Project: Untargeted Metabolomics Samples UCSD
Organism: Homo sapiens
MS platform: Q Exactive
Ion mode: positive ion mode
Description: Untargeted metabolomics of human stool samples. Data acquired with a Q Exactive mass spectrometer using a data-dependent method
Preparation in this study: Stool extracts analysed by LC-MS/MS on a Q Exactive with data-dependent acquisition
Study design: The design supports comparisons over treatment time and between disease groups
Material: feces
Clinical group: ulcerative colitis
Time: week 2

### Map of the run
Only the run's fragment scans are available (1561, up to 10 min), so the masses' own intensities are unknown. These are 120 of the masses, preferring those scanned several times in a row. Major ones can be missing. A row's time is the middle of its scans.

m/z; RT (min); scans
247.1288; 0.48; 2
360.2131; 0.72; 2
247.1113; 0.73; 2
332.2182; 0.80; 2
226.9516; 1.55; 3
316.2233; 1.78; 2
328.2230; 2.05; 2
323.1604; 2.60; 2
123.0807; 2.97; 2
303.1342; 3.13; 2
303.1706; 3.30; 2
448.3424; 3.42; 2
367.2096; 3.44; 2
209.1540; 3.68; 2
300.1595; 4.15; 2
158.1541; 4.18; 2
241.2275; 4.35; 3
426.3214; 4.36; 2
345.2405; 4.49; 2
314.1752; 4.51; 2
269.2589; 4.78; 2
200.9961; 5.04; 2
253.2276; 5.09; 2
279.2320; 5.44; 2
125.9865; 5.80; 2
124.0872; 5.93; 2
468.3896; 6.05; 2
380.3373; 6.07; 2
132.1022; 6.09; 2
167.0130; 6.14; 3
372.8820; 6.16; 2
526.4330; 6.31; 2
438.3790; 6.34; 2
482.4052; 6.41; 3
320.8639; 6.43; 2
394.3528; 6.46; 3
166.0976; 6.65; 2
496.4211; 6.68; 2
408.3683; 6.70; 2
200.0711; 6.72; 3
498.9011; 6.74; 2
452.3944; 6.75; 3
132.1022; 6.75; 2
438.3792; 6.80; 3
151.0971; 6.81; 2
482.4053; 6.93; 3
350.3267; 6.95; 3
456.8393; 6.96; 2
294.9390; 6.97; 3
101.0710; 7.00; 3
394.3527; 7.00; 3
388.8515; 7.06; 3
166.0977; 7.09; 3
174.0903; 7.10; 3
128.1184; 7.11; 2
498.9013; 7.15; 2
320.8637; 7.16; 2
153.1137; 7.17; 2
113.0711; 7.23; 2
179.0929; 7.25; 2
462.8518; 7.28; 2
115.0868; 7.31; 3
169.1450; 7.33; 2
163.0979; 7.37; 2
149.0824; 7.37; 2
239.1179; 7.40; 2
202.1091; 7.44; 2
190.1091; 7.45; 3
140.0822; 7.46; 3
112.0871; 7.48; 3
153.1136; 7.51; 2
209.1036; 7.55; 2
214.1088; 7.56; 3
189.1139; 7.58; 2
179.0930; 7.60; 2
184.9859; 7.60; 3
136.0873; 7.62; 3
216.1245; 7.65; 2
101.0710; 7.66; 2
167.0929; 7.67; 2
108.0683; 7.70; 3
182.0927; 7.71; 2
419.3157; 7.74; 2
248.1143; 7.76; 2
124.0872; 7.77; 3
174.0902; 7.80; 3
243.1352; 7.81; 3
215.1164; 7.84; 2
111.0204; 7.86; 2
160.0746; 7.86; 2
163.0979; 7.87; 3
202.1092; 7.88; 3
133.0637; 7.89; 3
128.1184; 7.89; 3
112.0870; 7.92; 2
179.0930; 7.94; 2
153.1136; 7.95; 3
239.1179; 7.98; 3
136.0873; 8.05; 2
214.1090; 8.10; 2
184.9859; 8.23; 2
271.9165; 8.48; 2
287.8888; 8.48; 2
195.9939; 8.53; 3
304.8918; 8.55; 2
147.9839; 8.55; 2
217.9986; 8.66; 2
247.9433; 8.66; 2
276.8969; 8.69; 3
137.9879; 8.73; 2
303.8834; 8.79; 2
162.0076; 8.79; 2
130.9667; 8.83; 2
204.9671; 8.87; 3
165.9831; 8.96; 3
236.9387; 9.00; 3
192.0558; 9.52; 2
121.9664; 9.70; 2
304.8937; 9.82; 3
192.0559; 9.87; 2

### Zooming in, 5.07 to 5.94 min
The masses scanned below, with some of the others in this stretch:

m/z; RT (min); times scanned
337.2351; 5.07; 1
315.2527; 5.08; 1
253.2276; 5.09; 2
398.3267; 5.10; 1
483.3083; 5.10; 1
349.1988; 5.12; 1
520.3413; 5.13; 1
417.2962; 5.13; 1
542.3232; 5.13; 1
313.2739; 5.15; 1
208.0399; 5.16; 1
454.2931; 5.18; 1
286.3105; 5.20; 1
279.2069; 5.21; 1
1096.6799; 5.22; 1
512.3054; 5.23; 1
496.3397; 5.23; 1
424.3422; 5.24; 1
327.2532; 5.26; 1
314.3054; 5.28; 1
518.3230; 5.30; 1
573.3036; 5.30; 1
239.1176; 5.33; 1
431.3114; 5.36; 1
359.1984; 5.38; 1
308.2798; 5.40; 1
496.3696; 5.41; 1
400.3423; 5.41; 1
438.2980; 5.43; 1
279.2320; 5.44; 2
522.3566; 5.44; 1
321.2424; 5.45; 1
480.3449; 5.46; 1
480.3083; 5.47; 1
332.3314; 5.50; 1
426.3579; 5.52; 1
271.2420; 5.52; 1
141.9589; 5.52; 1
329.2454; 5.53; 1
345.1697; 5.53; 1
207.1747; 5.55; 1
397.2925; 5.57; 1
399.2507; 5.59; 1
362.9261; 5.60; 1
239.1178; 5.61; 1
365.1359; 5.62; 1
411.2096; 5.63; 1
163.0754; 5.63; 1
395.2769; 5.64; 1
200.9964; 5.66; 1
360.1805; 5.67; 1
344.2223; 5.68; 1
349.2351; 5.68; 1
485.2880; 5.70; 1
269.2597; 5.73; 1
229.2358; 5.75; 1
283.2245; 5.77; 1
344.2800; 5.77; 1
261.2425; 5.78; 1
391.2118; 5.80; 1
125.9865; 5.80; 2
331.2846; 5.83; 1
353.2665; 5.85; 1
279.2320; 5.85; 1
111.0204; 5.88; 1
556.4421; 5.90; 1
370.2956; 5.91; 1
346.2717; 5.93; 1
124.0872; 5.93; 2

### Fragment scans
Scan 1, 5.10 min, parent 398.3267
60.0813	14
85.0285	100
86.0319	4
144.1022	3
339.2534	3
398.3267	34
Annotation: Ion formula C23H44NO4+; adduct and structure open. Confidence 1.00. Likely class: Fatty Acyls.
Peak formulas, by exact mass:
- 60.0813 = C3H10N+
- 85.0285 = C4H5O2+
- 398.3267 = C23H44NO4+ precursor

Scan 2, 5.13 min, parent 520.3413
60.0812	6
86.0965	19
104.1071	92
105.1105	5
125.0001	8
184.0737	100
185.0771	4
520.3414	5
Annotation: Level 3: LPC 18:2 | C26H50NO7P | [M+H]+.
Peak formulas, by exact mass:
- 60.0812 = C3H10N+
- 86.0965 = C5H12N+
- 104.1071 = C5H14NO+
- 125.0001 = C2H6O4P+
- 184.0737 = C5H15NO4P+
- 520.3414 = C26H51NO7P+ precursor

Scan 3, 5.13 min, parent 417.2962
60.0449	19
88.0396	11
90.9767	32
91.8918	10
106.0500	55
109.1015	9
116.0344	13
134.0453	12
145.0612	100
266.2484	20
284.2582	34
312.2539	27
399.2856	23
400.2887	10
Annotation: Ion C21H41N2O6+, likely [M+H]+ of C21H40N2O6; structure open. Confidence 0.94. Likely class: Carboxylic acids and derivatives.
Possible structures for C21H40N2O6 [M+H]+ (probability):
- 0.13 CCCCCCCCCCCCCC(O)CC(=O)NCC(=O)NC(CO)C(=O)O (in silico)
- 0.05 CC(C)CCCCCCCCCCC(O)CC(=O)NCC(=O)NC(CO)C(=O)O (in silico)
- 0.82 none of these
Peak formulas, by exact mass:
- 60.0449 = C2H6NO+
- 88.0396 = C3H6NO2+
- 106.0500 = C3H8NO3+
- 109.1015 = C8H13+
- 116.0344 = C4H6NO3+
- 134.0453 = C4H8NO4+
- 145.0612 = C5H9N2O3+
- 266.2484 = C17H32NO+ loss of C4H9NO5
- 284.2582 = C17H34NO2+ loss of C4H7NO4
- 312.2539 = C18H34NO3+ loss of C3H7NO3
- 399.2856 = C21H39N2O5+ loss of H2O

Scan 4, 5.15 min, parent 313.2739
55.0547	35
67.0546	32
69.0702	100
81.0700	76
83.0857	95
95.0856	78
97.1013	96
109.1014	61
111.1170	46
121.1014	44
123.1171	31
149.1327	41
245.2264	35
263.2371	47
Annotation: Ion formula C19H37O3+; adduct and structure open. Confidence 1.00. Likely class: Fatty Acyls. Possibly formed in the source.
Peak formulas, by exact mass:
- 55.0547 = C4H7+
- 67.0546 = C5H7+
- 69.0702 = C5H9+
- 81.0700 = C6H9+
- 83.0857 = C6H11+
- 95.0856 = C7H11+
- 97.1013 = C7H13+
- 109.1014 = C8H13+
- 111.1170 = C8H15+
- 121.1014 = C9H13+
- 123.1171 = C9H15+ loss of C10H22O3
- 149.1327 = C11H17+
- 245.2264 = C18H29+
- 263.2371 = C18H31O+

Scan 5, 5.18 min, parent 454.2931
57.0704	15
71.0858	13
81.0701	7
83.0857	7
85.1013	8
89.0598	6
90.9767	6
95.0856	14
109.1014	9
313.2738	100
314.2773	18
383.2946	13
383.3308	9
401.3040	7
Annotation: Level 3: LPE 16:0 | C21H44NO7P | [M+H]+.
Peak formulas, by exact mass:
- 57.0704 = C4H9+
- 71.0858 = C5H11+
- 81.0701 = C6H9+
- 83.0857 = C6H11+
- 85.1013 = C6H13+
- 89.0598 = C4H9O2+
- 95.0856 = C7H11+
- 109.1014 = C8H13+
- 313.2738 = C19H37O3+ loss of C2H8NO4P

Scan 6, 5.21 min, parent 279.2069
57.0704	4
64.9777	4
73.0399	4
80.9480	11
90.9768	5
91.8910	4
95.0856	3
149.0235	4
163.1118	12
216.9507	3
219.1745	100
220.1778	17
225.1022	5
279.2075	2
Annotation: Ion C16H27N2O2+, likely [M+H]+ of C16H26N2O2; structure open. Confidence 0.98. Likely class: Benzene and substituted derivatives.
Peak formulas, by exact mass:
- 73.0399 = C2H5N2O+
- 163.1118 = C11H15O+ loss of C5H12N2O
- 219.1745 = C15H23O+ loss of CH4N2O
- 279.2075 = C16H27N2O2+ precursor

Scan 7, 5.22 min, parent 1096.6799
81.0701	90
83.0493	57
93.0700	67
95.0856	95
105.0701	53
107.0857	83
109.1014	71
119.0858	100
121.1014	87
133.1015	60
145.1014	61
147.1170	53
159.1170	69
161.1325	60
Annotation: By mass alone: 161.1325 C12H17+, 159.1170 C12H15+, 147.1170 C11H15+, 145.1014 C11H13+, 133.1015 C10H13+, 121.1014 C9H13+, 119.0858 C9H11+, 109.1014 C8H13+, 107.0857 C8H11+, 105.0701 C8H9+, 95.0856 C7H11+, 93.0700 C7H9+, 83.0493 C5H7O+, 81.0701 C6H9+. No formula scored well. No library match.

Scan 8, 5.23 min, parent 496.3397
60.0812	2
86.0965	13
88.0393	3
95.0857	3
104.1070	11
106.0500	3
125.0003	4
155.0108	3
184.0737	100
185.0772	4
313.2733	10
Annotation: Lipid: LPC 16:0 (C24H50NO7P, [M+H]+).
Peak formulas, by exact mass:
- 86.0965 = C5H12N+
- 104.1070 = C5H14NO+
- 184.0737 = C5H15NO4P+
- 313.2733 = C19H37O3+ loss of C5H14NO4P

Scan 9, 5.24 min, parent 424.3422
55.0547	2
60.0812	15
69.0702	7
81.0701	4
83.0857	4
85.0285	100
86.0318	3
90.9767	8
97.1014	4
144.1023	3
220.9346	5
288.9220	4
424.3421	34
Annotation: Ion formula C25H46NO4+; adduct and structure open. Confidence 1.00. Likely class: Fatty Acyls.
Peak formulas, by exact mass:
- 60.0812 = C3H10N+
- 69.0702 = C5H9+
- 83.0857 = C6H11+
- 85.0285 = C4H5O2+
- 97.1014 = C7H13+
- 424.3421 = C25H46NO4+ precursor

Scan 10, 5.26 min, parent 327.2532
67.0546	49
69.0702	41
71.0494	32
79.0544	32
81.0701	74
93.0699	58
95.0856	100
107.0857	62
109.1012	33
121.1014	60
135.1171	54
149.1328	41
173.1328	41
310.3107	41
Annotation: Ion C19H35O4+, likely [M+H]+ of C19H34O4; structure open. Confidence 0.79. Likely class: Fatty Acyls.
Peak formulas, by exact mass:
- 67.0546 = C5H7+
- 69.0702 = C5H9+
- 71.0494 = C4H7O+
- 79.0544 = C6H7+
- 81.0701 = C6H9+
- 93.0699 = C7H9+
- 95.0856 = C7H11+
- 107.0857 = C8H11+
- 109.1012 = C8H13+
- 121.1014 = C9H13+
- 135.1171 = C10H15+ loss of C9H20O4
- 149.1328 = C11H17+ loss of C8H18O4
- 173.1328 = C13H17+

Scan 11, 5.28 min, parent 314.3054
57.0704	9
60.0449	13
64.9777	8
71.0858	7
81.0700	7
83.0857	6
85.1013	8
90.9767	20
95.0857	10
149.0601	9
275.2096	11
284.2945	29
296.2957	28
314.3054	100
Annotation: Ion formula C19H40NO2+; adduct and structure open. Confidence 1.00.
Possible structures for C19H39NO2 [M+H]+ (probability):
- 0.10 2-amino-1-hydroxynonadecan-3-one, CCCCCCCCCCCCCCCCC(=O)C(N)CO
- 0.90 none of these
Peak formulas, by exact mass:
- 57.0704 = C4H9+
- 60.0449 = C2H6NO+
- 71.0858 = C5H11+
- 81.0700 = C6H9+
- 83.0857 = C6H11+
- 85.1013 = C6H13+
- 95.0857 = C7H11+
- 284.2945 = C18H38NO+ loss of CH2O
- 296.2957 = C19H38NO+ loss of H2O
- 314.3054 = C19H40NO2+ precursor

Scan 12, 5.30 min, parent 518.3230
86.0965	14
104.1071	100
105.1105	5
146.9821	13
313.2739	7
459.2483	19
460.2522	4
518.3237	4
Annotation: Appears at about the same time as scan 8, and together they fit one molecule, C24H50NO7P, as [M+H]+ there and [M+Na]+ here. LPC 16:0, C24H50NO7P, [M+Na]+ (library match). (lysophosphatidylcholine).
Peak formulas, by exact mass:
- 86.0965 = C5H12N+
- 104.1071 = C5H14NO+
- 146.9821 = C2H5NaO4P+
- 313.2739 = C19H37O3+
- 459.2483 = C21H41NaO7P+ loss of C3H9N
- 518.3237 = C24H50NNaO7P+ precursor

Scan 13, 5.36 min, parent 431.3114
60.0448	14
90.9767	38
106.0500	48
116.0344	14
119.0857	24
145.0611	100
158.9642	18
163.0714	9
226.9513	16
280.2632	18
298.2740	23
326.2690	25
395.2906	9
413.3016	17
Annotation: Ion C22H43N2O6+, likely [M+H]+ of C22H42N2O6; structure open. Confidence 0.98. Likely class: Carboxylic acids and derivatives.
Peak formulas, by exact mass:
- 60.0448 = C2H6NO+
- 106.0500 = C3H8NO3+
- 116.0344 = C4H6NO3+
- 119.0857 = C9H11+
- 145.0611 = C5H9N2O3+
- 163.0714 = C5H11N2O4+
- 280.2632 = C18H34NO+ loss of C4H9NO5
- 298.2740 = C18H36NO2+ loss of C4H7NO4
- 326.2690 = C19H36NO3+ loss of C3H7NO3
- 395.2906 = C22H39N2O4+ loss of 2 H2O
- 413.3016 = C22H41N2O5+ loss of H2O

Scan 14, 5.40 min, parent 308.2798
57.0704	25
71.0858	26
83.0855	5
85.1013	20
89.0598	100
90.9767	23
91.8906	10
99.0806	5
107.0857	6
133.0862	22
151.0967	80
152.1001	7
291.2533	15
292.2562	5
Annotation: Ion C16H38NO4+, likely [M+NH4]+ of C16H34O4; structure open. Confidence 0.96. Likely class: Organooxygen compounds.
Possible structures for C16H34O4 [M+NH4]+ (probability):
- 0.49 2-[2-(2-decoxyethoxy)ethoxy]ethanol, CCCCCCCCCCOCCOCCOCCO
- 0.14 2-[2-[2-(8-methylnonoxy)ethoxy]ethoxy]ethanol, CC(C)CCCCCCCOCCOCCOCCO
- 0.06 2-[2-[2-(3-methylnonoxy)ethoxy]ethoxy]ethanol, CCCCCCC(C)CCOCCOCCOCCO
- 0.04 2-[2-[2-(7-methylnonoxy)ethoxy]ethoxy]ethanol, CCC(C)CCCCCCOCCOCCOCCO
- 0.27 none of these
Peak formulas, by exact mass:
- 57.0704 = C4H9+
- 71.0858 = C5H11+
- 83.0855 = C6H11+
- 85.1013 = C6H13+
- 99.0806 = C6H11O+
- 107.0857 = C8H11+
- 151.0967 = C6H15O4+ loss of C10H23N
- 291.2533 = C16H35O4+ loss of NH3

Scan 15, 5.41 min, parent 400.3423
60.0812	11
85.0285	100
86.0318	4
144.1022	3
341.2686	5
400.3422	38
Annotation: Ion formula C23H46NO4+; adduct and structure open. Confidence 1.00. Likely class: Fatty Acyls.
Peak formulas, by exact mass:
- 60.0812 = C3H10N+
- 85.0285 = C4H5O2+
- 341.2686 = C20H37O4+ loss of C3H9N
- 400.3422 = C23H46NO4+ precursor

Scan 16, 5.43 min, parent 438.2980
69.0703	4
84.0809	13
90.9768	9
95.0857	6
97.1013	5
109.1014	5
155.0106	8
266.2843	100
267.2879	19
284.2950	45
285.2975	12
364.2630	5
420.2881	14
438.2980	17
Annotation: Level 3: C21H44NO6P | [M+H]+ | LPE O-16:1 or isomer. Double-bond position and branching are not determined. Compound class: ether lysophosphatidylethanolamine.
Peak formulas, by exact mass:
- 84.0809 = C5H10N+
- 95.0857 = C7H11+
- 97.1013 = C7H13+
- 155.0106 = C3H8O5P+
- 266.2843 = C18H36N+ loss of C3H9O6P
- 284.2950 = C18H38NO+ loss of C3H7O5P
- 420.2881 = C21H43NO5P+ loss of H2O
- 438.2980 = C21H45NO6P+ precursor

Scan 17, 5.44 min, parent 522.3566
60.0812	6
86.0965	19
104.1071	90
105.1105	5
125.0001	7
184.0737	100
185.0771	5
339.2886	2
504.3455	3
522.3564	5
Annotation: [M+H]+ of LPC 18:1, C26H52NO7P (rule-based lipid annotation).
Peak formulas, by exact mass:
- 60.0812 = C3H10N+
- 86.0965 = C5H12N+
- 104.1071 = C5H14NO+
- 125.0001 = C2H6O4P+
- 184.0737 = C5H15NO4P+
- 522.3564 = C26H53NO7P+ precursor

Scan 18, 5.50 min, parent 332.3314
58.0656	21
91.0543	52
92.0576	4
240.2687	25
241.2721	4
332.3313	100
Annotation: Ion formula C23H42N+; adduct and structure open. Confidence 1.00. Likely class: Benzene and substituted derivatives.
Peak formulas, by exact mass:
- 58.0656 = C3H8N+
- 91.0543 = C7H7+
- 240.2687 = C16H34N+ loss of C7H8
- 332.3313 = C23H42N+ precursor

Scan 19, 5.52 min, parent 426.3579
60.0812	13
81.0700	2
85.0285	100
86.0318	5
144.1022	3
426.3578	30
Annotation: Ion formula C25H48NO4+; adduct and structure open. Confidence 1.00. Likely class: Fatty Acyls.
Peak formulas, by exact mass:
- 60.0812 = C3H10N+
- 85.0285 = C4H5O2+
- 426.3578 = C25H48NO4+ precursor

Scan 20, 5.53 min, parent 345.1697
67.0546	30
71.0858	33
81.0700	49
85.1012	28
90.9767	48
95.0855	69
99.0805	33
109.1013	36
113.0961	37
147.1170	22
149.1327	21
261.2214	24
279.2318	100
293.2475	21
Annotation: Tentative composition C20H25O5+. Confidence 0.86.
Peak formulas, by exact mass:
- 67.0546 = C5H7+
- 71.0858 = C5H11+
- 81.0700 = C6H9+
- 85.1012 = C6H13+
- 95.0855 = C7H11+
- 99.0805 = C6H11O+
- 109.1013 = C8H13+
- 113.0961 = C7H13O+
- 147.1170 = C11H15+ loss of C9H10O5
- 149.1327 = C11H17+ loss of C9H8O5

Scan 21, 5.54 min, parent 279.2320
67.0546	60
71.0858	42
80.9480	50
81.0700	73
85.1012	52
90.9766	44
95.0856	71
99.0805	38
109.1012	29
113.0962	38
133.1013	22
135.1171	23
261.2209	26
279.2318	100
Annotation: Ion formula C18H31O2+; adduct and structure open. Confidence 1.00.
Peak formulas, by exact mass:
- 67.0546 = C5H7+
- 71.0858 = C5H11+
- 81.0700 = C6H9+ loss of C12H22O2
- 85.1012 = C6H13+ loss of C12H18O2
- 95.0856 = C7H11+ loss of C11H20O2
- 99.0805 = C6H11O+ loss of C12H20O
- 109.1012 = C8H13+ loss of C10H18O2
- 113.0962 = C7H13O+ loss of C11H18O
- 133.1013 = C10H13+ loss of C8H18O2
- 135.1171 = C10H15+ loss of C8H16O2
- 261.2209 = C18H29O+ loss of H2O
- 279.2318 = C18H31O2+ precursor

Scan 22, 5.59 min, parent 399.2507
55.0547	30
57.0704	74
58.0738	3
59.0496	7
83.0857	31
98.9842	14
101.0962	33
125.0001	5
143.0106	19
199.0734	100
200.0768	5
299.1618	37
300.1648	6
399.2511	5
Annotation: Tri(butoxyethyl)phosphate, CCCCOCCOP(=O)(OCCOCCCC)OCCOCCCC; C18H39O7P, [M+H]+. No standard was run. Confidence 0.97. Likely class: Organic phosphoric acids and derivatives.
Possible structures for C18H39O7P [M+H]+ (probability):
- 0.97 Tri(butoxyethyl)phosphate, CCCCOCCOP(=O)(OCCOCCCC)OCCOCCCC
- 0.03 none of these
Peak formulas, by exact mass:
- 55.0547 = C4H7+
- 57.0704 = C4H9+
- 59.0496 = C3H7O+
- 83.0857 = C6H11+
- 98.9842 = H4O4P+
- 101.0962 = C6H13O+
- 125.0001 = C2H6O4P+
- 143.0106 = C2H8O5P+
- 199.0734 = C6H16O5P+
- 299.1618 = C12H28O6P+ loss of C6H12O
- 399.2511 = C18H40O7P+ precursor

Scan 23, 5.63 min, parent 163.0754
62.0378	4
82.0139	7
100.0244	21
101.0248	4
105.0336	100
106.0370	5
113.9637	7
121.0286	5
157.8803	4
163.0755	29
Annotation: Ion formula C10H11O2+; adduct and structure open. Confidence 1.00.
Possible structures for C10H10O2 [M+H]+ (probability):
- 0.41 Benzoylacetone, CC(=O)CC(=O)c1ccccc1
- 0.10 Allyl benzoate, C=CCOC(=O)c1ccccc1
- 0.49 none of these
Peak formulas, by exact mass:
- 105.0336 = C7H5O+ loss of C3H6O
- 121.0286 = C7H5O2+ loss of C3H6
- 163.0755 = C10H11O2+ precursor

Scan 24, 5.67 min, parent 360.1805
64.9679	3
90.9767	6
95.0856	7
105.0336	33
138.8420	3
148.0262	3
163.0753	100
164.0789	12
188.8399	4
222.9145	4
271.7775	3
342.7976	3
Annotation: Ion formula C20H26NO5+; adduct and structure open. This ion alone may not settle the call. Confidence 0.96.
Peak formulas, by exact mass:
- 95.0856 = C7H11+
- 105.0336 = C7H5O+
- 163.0753 = C10H11O2+ loss of C10H15NO3

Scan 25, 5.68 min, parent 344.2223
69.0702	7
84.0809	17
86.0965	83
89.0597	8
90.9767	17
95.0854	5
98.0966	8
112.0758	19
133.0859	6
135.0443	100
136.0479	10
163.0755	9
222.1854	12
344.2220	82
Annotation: Level 3: C21H29NO3 | [M+H]+ | Piperolein B or isomer | O=C(CCCCCCC=Cc1ccc2c(c1)OCO2)N1CCCCC1.
Peak formulas, by exact mass:
- 69.0702 = C5H9+
- 84.0809 = C5H10N+
- 86.0965 = C5H12N+
- 95.0854 = C7H11+
- 98.0966 = C6H12N+
- 112.0758 = C6H10NO+
- 135.0443 = C8H7O2+
- 163.0755 = C10H11O2+ loss of C11H19NO
- 222.1854 = C14H24NO+ loss of C7H6O2
- 344.2220 = C21H30NO3+ precursor

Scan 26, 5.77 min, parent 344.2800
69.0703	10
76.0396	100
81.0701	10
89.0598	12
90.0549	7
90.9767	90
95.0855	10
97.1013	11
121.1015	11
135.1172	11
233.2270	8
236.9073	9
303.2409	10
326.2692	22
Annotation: Ion formula C19H38NO4+; adduct and structure open. Confidence 1.00. Likely class: Carboxylic acids and derivatives.
Peak formulas, by exact mass:
- 69.0703 = C5H9+
- 76.0396 = C2H6NO2+
- 81.0701 = C6H9+
- 90.0549 = C3H8NO2+
- 95.0855 = C7H11+
- 97.1013 = C7H13+
- 121.1015 = C9H13+
- 135.1172 = C10H15+
- 233.2270 = C17H29+
- 326.2692 = C19H36NO3+ loss of H2O

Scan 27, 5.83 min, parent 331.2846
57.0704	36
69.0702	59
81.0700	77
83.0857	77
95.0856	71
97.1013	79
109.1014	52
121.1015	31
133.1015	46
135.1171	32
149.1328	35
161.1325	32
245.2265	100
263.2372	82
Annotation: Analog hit: Neodihydroprotolichesterinic acid | CC1C(=O)OC(CCCCCCCCCC(C)(C)C)C1C(=O)O | [M+H]+ | delta +4.0313 | +H4. So [M+H]+ of C19H38O4. The link is tentative.
Peak formulas, by exact mass:
- 57.0704 = C4H9+
- 69.0702 = C5H9+
- 81.0700 = C6H9+
- 83.0857 = C6H11+
- 95.0856 = C7H11+
- 97.1013 = C7H13+
- 109.1014 = C8H13+
- 121.1015 = C9H13+
- 133.1015 = C10H13+
- 135.1171 = C10H15+
- 161.1325 = C12H17+
- 245.2265 = C18H29+
- 263.2372 = C18H31O+

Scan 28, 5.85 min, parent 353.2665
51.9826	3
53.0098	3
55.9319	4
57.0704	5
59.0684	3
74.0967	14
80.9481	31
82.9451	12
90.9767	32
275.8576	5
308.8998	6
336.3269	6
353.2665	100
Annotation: Elutes with scan 27, and the two masses fit one molecule, C19H38O4, as [M+H]+ there and [M+Na]+ here. The ion is then C19H38NaO4+.

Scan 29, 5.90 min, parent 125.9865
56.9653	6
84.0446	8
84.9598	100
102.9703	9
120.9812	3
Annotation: Reads as calcium adduct ion (CaC3H4NO2+). Confidence 0.65.

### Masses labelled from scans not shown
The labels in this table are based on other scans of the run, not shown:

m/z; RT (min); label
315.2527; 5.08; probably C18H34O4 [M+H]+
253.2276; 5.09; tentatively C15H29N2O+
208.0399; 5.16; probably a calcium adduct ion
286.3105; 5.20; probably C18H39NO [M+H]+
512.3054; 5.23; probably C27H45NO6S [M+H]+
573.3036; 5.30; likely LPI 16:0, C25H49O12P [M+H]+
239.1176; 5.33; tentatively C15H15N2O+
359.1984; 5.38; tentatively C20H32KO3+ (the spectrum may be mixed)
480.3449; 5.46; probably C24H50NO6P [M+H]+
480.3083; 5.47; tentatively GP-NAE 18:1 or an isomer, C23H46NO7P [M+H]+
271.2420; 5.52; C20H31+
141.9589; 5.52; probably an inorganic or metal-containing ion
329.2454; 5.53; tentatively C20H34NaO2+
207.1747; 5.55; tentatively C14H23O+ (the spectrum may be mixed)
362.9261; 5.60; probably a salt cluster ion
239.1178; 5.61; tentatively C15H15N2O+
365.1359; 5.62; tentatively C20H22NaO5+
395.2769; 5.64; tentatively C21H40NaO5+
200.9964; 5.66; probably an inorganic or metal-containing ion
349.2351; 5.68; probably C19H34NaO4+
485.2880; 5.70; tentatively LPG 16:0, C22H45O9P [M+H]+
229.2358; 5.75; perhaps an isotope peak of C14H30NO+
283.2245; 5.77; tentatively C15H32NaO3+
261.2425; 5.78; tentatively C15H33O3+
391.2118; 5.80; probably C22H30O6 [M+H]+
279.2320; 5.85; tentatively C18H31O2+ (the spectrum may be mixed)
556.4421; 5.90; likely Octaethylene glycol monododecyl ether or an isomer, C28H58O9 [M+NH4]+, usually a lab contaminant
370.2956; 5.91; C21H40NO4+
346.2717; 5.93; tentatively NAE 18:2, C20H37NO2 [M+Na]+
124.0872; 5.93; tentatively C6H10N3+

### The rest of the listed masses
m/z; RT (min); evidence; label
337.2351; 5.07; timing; probably [M+Na]+ of the molecule that gives 315.2527 (C18H34O4)
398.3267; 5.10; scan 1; C23H44NO4+
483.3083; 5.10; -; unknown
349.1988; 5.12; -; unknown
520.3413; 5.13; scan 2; LPC 18:2, C26H50NO7P [M+H]+
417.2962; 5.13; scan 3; probably C21H40N2O6 [M+H]+
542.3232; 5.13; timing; probably [M+Na]+ of the molecule that gives 520.3413 (LPC 18:2)
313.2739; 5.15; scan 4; C19H37O3+
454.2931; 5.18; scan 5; LPE 16:0, C21H44NO7P [M+H]+
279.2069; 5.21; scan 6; probably C16H26N2O2 [M+H]+
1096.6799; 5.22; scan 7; unknown
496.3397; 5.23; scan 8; LPC 16:0, C24H50NO7P [M+H]+
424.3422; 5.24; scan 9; C25H46NO4+
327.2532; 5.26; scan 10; probably C19H34O4 [M+H]+
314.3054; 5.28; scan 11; C19H40NO2+
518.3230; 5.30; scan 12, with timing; probably [M+Na]+ of the molecule that gives 496.3397 (LPC 16:0)
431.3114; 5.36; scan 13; probably C22H42N2O6 [M+H]+
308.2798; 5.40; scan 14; probably C16H34O4 [M+NH4]+
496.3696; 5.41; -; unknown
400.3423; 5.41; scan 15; C23H46NO4+
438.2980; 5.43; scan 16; tentatively LPE O-16:1 or an isomer, C21H44NO6P [M+H]+
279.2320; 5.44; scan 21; C18H31O2+
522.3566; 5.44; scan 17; LPC 18:1, C26H52NO7P [M+H]+
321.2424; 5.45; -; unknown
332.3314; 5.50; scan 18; C23H42N+
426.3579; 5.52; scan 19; C25H48NO4+
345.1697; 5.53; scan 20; tentatively C20H25O5+
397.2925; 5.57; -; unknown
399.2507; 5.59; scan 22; Tri(butoxyethyl)phosphate, C18H39O7P [M+H]+, usually a lab contaminant
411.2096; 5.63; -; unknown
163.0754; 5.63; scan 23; C10H11O2+
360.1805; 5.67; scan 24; probably C20H26NO5+
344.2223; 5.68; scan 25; tentatively Piperolein B or an isomer, C21H29NO3 [M+H]+
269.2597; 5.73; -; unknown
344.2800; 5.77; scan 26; C19H38NO4+
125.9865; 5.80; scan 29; probably a calcium adduct ion
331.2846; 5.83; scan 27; probably C19H38O4 [M+H]+
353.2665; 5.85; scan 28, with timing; probably [M+Na]+ of the molecule that gives 331.2846 (C19H38O4)
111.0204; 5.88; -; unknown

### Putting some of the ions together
- At 5.08 min, 2 masses probably come from one molecule, C18H34O4: 315.2527 [M+H]+ and 337.2351 [M+Na]+.
- At 5.13 min, 2 masses probably come from one molecule, LPC 18:2 (C26H50NO7P): 520.3413 [M+H]+ and 542.3232 [M+Na]+.
- At 5.23 min, 2 masses probably come from one molecule, LPC 16:0 (C24H50NO7P): 496.3397 [M+H]+ and 518.3230 [M+Na]+.
- At 5.83 min, 2 masses probably come from one molecule, C19H38O4: 331.2846 [M+H]+ and 353.2665 [M+Na]+.